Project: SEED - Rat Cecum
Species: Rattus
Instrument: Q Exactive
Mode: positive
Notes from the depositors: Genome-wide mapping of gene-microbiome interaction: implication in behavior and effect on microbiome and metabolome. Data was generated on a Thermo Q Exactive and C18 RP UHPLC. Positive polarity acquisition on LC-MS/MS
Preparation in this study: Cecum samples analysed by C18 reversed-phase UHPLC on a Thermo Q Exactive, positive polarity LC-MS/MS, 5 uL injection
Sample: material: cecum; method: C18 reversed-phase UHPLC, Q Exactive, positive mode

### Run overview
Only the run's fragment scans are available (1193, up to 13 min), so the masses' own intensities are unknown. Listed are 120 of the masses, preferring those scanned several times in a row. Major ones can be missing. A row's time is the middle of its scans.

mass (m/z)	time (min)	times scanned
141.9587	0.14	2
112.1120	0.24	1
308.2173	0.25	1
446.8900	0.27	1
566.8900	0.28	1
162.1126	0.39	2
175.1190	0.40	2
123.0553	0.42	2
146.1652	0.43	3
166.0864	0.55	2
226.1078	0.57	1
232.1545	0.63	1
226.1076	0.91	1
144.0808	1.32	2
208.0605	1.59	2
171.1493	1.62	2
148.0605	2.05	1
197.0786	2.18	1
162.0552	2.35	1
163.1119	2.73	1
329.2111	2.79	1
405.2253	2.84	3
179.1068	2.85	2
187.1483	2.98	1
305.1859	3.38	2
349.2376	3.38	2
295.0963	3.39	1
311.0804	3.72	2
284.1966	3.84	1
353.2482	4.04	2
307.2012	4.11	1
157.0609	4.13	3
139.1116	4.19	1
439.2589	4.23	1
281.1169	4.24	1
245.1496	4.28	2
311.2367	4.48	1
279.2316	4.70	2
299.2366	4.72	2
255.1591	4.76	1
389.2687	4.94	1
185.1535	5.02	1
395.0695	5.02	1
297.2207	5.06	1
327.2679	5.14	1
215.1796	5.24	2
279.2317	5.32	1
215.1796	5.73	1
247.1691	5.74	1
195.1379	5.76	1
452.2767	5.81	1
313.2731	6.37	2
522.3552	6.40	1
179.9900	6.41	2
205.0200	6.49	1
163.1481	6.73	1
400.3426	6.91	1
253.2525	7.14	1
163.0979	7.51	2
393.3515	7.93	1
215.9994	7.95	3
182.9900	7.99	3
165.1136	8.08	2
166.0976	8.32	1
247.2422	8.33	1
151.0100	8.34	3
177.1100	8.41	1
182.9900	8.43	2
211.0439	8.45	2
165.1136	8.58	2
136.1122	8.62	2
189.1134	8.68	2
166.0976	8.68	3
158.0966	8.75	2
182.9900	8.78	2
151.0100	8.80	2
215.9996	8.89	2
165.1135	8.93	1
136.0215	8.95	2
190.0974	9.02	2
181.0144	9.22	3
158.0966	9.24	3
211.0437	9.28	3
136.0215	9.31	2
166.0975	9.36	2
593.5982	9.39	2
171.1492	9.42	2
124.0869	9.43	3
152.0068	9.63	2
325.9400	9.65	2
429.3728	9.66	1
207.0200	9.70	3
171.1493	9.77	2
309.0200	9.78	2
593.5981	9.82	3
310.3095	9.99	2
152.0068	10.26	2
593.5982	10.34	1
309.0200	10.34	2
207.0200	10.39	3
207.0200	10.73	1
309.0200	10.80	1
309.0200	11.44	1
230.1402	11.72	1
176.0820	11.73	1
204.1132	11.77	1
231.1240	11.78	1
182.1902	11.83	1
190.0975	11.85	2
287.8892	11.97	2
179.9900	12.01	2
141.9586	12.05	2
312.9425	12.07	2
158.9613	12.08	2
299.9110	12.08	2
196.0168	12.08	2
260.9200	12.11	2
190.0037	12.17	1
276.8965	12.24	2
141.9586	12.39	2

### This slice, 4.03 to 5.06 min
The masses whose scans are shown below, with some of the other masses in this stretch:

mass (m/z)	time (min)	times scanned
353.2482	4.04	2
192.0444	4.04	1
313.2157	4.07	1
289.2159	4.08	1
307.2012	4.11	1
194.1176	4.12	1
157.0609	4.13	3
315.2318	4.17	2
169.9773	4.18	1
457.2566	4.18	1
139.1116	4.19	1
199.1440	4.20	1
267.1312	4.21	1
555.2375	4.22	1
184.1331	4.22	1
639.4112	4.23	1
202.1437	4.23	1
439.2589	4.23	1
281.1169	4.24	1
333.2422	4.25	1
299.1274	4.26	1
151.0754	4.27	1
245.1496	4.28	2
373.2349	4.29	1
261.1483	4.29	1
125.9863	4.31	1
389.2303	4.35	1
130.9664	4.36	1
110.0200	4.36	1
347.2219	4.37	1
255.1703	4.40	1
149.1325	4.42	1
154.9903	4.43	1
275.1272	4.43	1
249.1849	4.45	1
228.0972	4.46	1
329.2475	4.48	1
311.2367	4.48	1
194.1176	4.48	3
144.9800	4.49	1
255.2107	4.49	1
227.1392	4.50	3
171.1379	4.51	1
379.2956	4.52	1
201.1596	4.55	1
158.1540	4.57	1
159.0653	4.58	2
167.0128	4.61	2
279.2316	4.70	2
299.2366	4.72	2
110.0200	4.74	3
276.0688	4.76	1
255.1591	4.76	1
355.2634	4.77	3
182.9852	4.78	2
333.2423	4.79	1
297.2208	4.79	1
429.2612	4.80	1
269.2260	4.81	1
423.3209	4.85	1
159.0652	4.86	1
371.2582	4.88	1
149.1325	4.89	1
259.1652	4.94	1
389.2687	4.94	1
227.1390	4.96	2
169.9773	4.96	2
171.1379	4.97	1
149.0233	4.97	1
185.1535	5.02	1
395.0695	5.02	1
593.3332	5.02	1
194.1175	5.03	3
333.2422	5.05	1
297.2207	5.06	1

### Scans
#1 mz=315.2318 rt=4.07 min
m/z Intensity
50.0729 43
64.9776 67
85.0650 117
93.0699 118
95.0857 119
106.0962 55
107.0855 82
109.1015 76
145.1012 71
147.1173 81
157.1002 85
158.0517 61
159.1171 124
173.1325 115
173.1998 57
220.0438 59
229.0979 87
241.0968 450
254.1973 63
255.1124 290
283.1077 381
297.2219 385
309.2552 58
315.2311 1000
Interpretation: Composition C21H31O2+; not identified further.

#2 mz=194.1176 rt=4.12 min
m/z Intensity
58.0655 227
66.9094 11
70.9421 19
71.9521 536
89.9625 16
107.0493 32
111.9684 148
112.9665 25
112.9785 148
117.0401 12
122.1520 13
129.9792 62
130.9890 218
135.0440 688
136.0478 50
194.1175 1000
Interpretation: Ion C11H16NO2+, likely [M]+ of C11H16NO2; structure open.

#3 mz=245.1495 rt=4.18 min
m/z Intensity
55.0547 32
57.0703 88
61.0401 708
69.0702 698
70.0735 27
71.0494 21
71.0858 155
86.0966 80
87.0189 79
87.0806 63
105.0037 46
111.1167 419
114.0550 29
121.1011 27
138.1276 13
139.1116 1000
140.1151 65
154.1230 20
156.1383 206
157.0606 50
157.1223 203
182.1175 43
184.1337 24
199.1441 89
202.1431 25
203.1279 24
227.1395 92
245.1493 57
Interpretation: [M+H]+ of C11H20N2O4; best candidate, uncertain: 2-(carbamoylcarbamoyl)-2-ethyl-3-methylhexanoic acid, CCCC(C)C(CC)(C(=O)O)C(=O)NC(N)=O. Likely class: Carboxylic acids and derivatives.
Structure candidates for C11H20N2O4 [M+H]+, most likely first:
2-(carbamoylcarbamoyl)-2-ethyl-3-methylhexanoic acid, CCCC(C)C(CC)(C(=O)O)C(=O)NC(N)=O: 67%
not listed: 33%
Peak formulas, by exact mass:
245.1493 precursor
227.1395 C11H19N2O3+ loss of H2O
199.1441 C10H19N2O2+ loss of CH2O2
182.1175 C10H16NO2+ loss of CH5NO2
157.1223 C9H17O2+ loss of C2H4N2O2
157.0606 C6H9N2O3+ loss of C5H12O
156.1383 C9H18NO+ loss of C2H3NO3
139.1116 C9H15O+
111.1167 C8H15+
87.0806 C5H11O+
87.0189 C2H3N2O2+
86.0966 C5H12N+
71.0858 C5H11+
69.0702 C5H9+
57.0703 C4H9+

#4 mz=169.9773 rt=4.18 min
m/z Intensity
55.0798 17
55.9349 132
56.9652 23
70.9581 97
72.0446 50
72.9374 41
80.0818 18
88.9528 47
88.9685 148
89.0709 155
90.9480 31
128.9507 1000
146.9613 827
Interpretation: Reads as inorganic or metal-containing ion.

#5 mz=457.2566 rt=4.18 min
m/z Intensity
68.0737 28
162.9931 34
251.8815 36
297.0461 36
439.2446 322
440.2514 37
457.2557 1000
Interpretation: Best ion formula, uncertain: C25H38NaO6+.
Peak formulas, by exact mass:
457.2557 precursor
439.2446 C25H36NaO5+ loss of H2O

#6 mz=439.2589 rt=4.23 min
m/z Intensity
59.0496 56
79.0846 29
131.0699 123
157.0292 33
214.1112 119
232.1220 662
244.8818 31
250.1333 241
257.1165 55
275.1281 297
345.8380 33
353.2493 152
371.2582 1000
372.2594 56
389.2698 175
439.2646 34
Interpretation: Fragments with one fitting formula: 131.0699 C6H11O3+, 59.0496 C3H7O+. No confident formula. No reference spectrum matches.

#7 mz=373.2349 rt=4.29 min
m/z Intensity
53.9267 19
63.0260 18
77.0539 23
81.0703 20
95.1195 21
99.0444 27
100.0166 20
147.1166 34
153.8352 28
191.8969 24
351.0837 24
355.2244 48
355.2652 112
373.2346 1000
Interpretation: Best ion formula, uncertain: C21H34NaO4+.

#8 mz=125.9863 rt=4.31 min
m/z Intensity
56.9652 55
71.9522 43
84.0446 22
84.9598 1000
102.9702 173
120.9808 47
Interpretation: Probably not a sample metabolite as such: calcium adduct ion, CaC3H4NO2+.

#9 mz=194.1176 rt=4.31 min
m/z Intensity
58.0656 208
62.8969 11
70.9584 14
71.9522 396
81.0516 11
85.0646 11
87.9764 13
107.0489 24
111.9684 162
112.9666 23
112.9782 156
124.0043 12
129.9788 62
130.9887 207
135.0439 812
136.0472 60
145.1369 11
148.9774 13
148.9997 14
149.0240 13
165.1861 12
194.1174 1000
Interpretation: Ion C11H16NO2+, likely [M]+ of C11H16NO2; structure open.
Structure candidates for C11H16NO2 [M]+, most likely first:
(4-carboxyphenyl)methyl-trimethylazanium, C[N+](C)(C)Cc1ccc(C(=O)O)cc1: 48%
(3-carboxyphenyl)methyl-trimethylazanium, C[N+](C)(C)Cc1cccc(C(=O)O)c1: 3%
not listed: 49%
Peak formulas, by exact mass:
194.1174 precursor
135.0439 C8H7O2+ loss of C3H9N
58.0656 C3H8N+

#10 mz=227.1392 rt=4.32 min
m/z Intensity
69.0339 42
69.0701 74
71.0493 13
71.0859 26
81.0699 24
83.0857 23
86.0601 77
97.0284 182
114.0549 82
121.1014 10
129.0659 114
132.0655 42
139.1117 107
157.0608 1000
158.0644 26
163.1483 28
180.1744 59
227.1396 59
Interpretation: Likely pentobarbital, CCCC(C)C1(CC)C(=O)NC(=O)NC1=O (C11H18N2O3, [M+H]+). Likely class: Diazines.
Structure candidates for C11H18N2O3 [M+H]+, most likely first:
pentobarbital, CCCC(C)C1(CC)C(=O)NC(=O)NC1=O: 83%
5-ethyl-5-pentan-3-yl-1,3-diazinane-2,4,6-trione, CCC(CC)C1(CC)C(=O)NC(=O)NC1=O: 4%
Amobarbital, CCC1(CCC(C)C)C(=O)N=C(O)NC1=O: 3%
not listed: 10%
Peak formulas, by exact mass:
227.1396 precursor
157.0608 C6H9N2O3+ from *C1(CC)C(=O)NC(=O)NC1=O
139.1117 C9H15O+ loss of C2H4N2O2
132.0655 C5H10NO3+ loss of C6H9N
129.0659 C5H9N2O2+ loss of C6H10O
114.0549 C5H8NO2+
97.0284 C5H5O2+
86.0601 C4H8NO+
69.0701 C5H9+
69.0339 C4H5O+

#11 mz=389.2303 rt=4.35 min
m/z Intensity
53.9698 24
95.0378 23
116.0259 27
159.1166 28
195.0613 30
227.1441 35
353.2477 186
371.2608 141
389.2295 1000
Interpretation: Best ion formula, uncertain: C21H34NaO5+. This scan alone may not settle the call.

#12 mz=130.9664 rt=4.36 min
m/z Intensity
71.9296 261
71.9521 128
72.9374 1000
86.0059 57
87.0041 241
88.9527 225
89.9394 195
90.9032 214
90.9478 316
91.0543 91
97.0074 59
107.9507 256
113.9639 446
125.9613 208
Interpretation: Reads as inorganic or metal-containing ion.

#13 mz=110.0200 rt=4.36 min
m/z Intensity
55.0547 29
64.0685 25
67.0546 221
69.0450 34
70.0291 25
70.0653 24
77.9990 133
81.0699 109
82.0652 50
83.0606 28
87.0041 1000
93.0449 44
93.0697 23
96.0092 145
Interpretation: Reads as inorganic or metal-containing ion. This scan alone may not settle the call.

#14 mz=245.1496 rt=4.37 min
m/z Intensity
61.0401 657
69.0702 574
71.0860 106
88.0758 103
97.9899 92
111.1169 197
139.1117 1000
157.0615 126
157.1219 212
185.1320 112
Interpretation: [M+H]+ of C11H20N2O4; best candidate, uncertain: 2-(carbamoylcarbamoyl)-2-ethyl-3-methylhexanoic acid, CCCC(C)C(CC)(C(=O)O)C(=O)NC(N)=O. Likely class: Carboxylic acids and derivatives.
Structure candidates for C11H20N2O4 [M+H]+, most likely first:
2-(carbamoylcarbamoyl)-2-ethyl-3-methylhexanoic acid, CCCC(C)C(CC)(C(=O)O)C(=O)NC(N)=O: 64%
not listed: 36%
Peak formulas, by exact mass:
157.1219 C9H17O2+ loss of C2H4N2O2
157.0615 C6H9N2O3+ loss of C5H12O
139.1117 C9H15O+
111.1169 C8H15+
88.0758 C4H10NO+
71.0860 C5H11+
69.0702 C5H9+

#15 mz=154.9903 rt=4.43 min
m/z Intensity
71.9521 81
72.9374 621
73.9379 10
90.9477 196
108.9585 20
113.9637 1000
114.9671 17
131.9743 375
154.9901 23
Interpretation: Reads as inorganic or metal-containing ion.

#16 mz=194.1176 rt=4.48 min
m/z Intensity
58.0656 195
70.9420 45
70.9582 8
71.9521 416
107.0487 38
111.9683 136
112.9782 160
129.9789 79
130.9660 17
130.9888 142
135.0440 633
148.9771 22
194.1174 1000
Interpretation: Ion C11H16NO2+, likely [M]+ of C11H16NO2; structure open.

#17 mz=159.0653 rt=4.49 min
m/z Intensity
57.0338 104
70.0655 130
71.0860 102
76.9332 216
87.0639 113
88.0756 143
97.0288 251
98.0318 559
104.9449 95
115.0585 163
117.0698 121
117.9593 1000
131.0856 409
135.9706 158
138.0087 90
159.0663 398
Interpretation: Reads as inorganic or metal-containing ion. This scan alone may not settle the call.

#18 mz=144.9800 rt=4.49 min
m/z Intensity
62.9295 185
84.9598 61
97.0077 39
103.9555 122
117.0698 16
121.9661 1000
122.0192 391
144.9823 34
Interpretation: Reads as inorganic or metal-containing ion.

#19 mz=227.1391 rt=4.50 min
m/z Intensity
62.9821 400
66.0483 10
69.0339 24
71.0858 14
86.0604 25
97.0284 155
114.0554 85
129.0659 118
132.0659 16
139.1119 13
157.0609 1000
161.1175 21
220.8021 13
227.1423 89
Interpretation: Likely pentobarbital, CCCC(C)C1(CC)C(=O)NC(=O)NC1=O (C11H18N2O3, [M+H]+).
Structure candidates for C11H18N2O3 [M+H]+, most likely first:
pentobarbital, CCCC(C)C1(CC)C(=O)NC(=O)NC1=O: 73%
not listed: 27%
Peak formulas, by exact mass:
157.0609 C6H9N2O3+ from *C1(CC)C(=O)NC(=O)NC1=O
129.0659 C5H9N2O2+ loss of C6H10O
114.0554 C5H8NO2+
97.0284 C5H5O2+

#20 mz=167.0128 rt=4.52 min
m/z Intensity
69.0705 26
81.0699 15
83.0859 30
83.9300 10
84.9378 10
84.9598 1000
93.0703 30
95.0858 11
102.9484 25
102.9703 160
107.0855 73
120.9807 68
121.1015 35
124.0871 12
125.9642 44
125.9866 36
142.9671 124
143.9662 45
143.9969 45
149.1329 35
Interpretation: Reads as inorganic or metal-containing ion.

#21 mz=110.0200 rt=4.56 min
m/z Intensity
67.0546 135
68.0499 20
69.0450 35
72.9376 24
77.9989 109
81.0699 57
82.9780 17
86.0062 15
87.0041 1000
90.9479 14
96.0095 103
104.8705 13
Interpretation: Reads as inorganic or metal-containing ion. This scan alone may not settle the call.

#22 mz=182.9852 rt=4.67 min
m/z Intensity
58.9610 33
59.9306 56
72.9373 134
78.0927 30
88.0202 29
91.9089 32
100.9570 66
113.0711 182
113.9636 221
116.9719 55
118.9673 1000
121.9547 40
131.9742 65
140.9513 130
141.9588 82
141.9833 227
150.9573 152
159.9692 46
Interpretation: Reads as inorganic or metal-containing ion.

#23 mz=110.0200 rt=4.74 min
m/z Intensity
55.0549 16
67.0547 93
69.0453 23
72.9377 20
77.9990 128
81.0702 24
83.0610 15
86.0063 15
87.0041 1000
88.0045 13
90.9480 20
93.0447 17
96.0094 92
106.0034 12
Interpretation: Reads as inorganic or metal-containing ion. This scan alone may not settle the call.

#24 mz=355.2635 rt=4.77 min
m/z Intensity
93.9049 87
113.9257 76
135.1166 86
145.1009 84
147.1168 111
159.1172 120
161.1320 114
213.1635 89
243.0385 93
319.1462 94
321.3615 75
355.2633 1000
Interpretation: Best ion formula, uncertain: C24H35O2+.
Structure candidates for C24H34O2 [M+H]+, most likely first:
CC(=CC=CC(C)=CC(=O)O)C=C1CCCC(C2CC2)=C1CCC(C)C: 11%
C=CC=C(C)C1CCC2C3CC(=O)C4CC(=O)CCC4(C)C3CCC12C: 5%
CC=C=C(C)C1CCC2C3CC(=O)C4CC(=O)CCC4(C)C3CCC12C: 5%
not listed: 79%
Peak formulas, by exact mass:
355.2633 precursor
213.1635 C16H21+
161.1320 C12H17+
159.1172 C12H15+
147.1168 C11H15+
145.1009 C11H13+
135.1166 C10H15+

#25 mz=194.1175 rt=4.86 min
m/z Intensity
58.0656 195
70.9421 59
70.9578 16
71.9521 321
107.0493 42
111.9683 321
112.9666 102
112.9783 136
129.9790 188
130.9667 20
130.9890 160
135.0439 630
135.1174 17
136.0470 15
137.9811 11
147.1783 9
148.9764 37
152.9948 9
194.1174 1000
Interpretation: Ion C11H16NO2+, likely [M]+ of C11H16NO2; structure open.

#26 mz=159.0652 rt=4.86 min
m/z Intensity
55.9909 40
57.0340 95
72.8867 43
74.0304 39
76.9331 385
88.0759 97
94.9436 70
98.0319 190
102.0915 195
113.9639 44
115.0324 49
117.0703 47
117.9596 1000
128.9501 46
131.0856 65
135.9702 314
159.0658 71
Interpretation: Reads as inorganic or metal-containing ion. This scan alone may not settle the call.

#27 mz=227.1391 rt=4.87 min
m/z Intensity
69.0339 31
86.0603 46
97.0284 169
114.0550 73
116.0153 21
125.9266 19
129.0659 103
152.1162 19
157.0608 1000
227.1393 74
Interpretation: Likely pentobarbital, CCCC(C)C1(CC)C(=O)NC(=O)NC1=O (C11H18N2O3, [M+H]+). Likely class: Azolidines.
Structure candidates for C11H18N2O3 [M+H]+, most likely first:
pentobarbital, CCCC(C)C1(CC)C(=O)NC(=O)NC1=O: 74%
not listed: 26%
Peak formulas, by exact mass:
227.1393 precursor
157.0608 C6H9N2O3+ from *C1(CC)C(=O)NC(=O)NC1=O
129.0659 C5H9N2O2+ loss of C6H10O
114.0550 C5H8NO2+
97.0284 C5H5O2+
86.0603 C4H8NO+

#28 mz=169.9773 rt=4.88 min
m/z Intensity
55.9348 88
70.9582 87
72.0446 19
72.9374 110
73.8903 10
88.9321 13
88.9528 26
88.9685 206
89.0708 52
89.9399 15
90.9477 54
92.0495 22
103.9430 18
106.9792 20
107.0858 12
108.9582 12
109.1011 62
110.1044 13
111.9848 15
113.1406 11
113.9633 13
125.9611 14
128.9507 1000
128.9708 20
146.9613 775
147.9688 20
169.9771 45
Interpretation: Reads as inorganic or metal-containing ion.

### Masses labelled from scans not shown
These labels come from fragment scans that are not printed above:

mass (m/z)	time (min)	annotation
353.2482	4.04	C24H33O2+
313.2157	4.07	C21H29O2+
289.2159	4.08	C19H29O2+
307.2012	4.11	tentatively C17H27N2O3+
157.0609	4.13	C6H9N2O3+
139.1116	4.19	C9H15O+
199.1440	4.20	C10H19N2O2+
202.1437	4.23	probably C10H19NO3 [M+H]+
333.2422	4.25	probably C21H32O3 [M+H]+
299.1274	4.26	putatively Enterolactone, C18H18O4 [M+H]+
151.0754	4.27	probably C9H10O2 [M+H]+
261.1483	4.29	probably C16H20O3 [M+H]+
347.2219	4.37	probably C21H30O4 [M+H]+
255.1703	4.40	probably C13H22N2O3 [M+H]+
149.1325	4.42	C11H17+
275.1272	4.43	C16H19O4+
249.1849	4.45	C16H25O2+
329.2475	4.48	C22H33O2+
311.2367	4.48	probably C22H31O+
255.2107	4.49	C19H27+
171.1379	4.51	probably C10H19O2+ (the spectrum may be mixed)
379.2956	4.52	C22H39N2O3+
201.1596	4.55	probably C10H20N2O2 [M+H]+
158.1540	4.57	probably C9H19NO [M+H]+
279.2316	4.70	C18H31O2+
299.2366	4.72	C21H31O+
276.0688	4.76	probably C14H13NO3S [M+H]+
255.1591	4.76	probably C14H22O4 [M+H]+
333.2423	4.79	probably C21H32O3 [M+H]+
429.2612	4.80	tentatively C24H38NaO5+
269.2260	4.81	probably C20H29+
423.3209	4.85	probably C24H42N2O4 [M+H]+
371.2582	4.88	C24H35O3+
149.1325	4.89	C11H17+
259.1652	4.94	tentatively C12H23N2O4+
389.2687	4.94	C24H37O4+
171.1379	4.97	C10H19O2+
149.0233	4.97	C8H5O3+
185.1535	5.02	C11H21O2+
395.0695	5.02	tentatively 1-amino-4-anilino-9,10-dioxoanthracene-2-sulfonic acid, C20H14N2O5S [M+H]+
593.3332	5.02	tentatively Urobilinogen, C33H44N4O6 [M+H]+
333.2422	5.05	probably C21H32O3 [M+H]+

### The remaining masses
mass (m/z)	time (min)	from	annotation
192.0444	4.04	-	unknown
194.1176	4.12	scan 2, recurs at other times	probably C11H16NO2 [M]+ (perhaps background, or a peak's tail)
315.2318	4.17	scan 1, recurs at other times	probably C21H31O2+ (perhaps background, or a peak's tail)
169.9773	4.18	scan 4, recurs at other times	probably an inorganic or metal-containing ion (perhaps background, or a peak's tail)
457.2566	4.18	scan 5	tentatively C25H38NaO6+
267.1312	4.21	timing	probably [M+Na]+ of the molecule that gives 245.1496 (C11H20N2O4)
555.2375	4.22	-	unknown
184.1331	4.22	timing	probably [M+H-H2O]+ of the molecule that gives 202.1437 (C10H19NO3)
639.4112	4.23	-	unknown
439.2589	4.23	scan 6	unknown
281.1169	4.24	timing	probably [M+H-H2O]+ of the molecule that gives 299.1274 (putatively Enterolactone)
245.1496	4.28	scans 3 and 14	tentatively 2-(carbamoylcarbamoyl)-2-ethyl-3-methylhexanoic acid, C11H20N2O4 [M+H]+
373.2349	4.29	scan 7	tentatively C21H34NaO4+
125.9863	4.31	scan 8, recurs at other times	probably a calcium adduct ion (perhaps background, or a peak's tail)
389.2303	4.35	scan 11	tentatively C21H34NaO5+
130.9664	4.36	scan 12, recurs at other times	probably an inorganic or metal-containing ion (perhaps background, or a peak's tail)
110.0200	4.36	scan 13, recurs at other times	probably an inorganic or metal-containing ion (perhaps background, or a peak's tail)
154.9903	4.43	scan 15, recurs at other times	probably an inorganic or metal-containing ion (perhaps background, or a peak's tail)
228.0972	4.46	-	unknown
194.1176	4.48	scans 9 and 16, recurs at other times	probably C11H16NO2 [M]+ (perhaps background, or a peak's tail)
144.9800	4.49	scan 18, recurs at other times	probably an inorganic or metal-containing ion (perhaps background, or a peak's tail)
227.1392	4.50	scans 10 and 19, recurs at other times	likely pentobarbital, C11H18N2O3 [M+H]+ (perhaps background, or a peak's tail)
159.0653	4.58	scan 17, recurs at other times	probably an inorganic or metal-containing ion (perhaps background, or a peak's tail)
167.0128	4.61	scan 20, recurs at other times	probably an inorganic or metal-containing ion (perhaps background, or a peak's tail)
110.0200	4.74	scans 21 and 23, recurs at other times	probably an inorganic or metal-containing ion (perhaps background, or a peak's tail)
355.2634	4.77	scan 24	tentatively C24H35O2+
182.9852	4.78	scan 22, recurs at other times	probably an inorganic or metal-containing ion (perhaps background, or a peak's tail)
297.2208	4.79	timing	probably [M+H-2H2O]+ of the molecule that gives 333.2423 (C21H32O3)
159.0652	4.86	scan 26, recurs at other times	probably an inorganic or metal-containing ion (perhaps background, or a peak's tail)
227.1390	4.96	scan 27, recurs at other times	likely pentobarbital, C11H18N2O3 [M+H]+ (perhaps background, or a peak's tail)
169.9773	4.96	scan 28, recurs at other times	probably an inorganic or metal-containing ion (perhaps background, or a peak's tail)
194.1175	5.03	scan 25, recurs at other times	probably C11H16NO2 [M]+ (perhaps background, or a peak's tail)
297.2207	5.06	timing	probably [M+H-2H2O]+ of the molecule that gives 333.2422 (C21H32O3)

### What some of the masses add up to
- At 4.23 min, 2 masses probably come from one molecule, C10H19NO3: 202.1437 [M+H]+ and 184.1331 [M+H-H2O]+.
- At 4.26 min, 2 masses probably come from one molecule, putatively Enterolactone (C18H18O4): 299.1274 [M+H]+ and 281.1169 [M+H-H2O]+.
- At 4.28 min, 2 masses probably come from one molecule, tentatively 2-(carbamoylcarbamoyl)-2-ethyl-3-methylhexanoic acid (C11H20N2O4): 245.1496 [M+H]+ and 267.1312 [M+Na]+.
- At 4.79 min, 2 masses probably come from one molecule, C21H32O3: 333.2423 [M+H]+ and 297.2208 [M+H-2H2O]+.
- At 5.05 min, 2 masses probably come from one molecule, C21H32O3: 333.2422 [M+H]+ and 297.2207 [M+H-2H2O]+.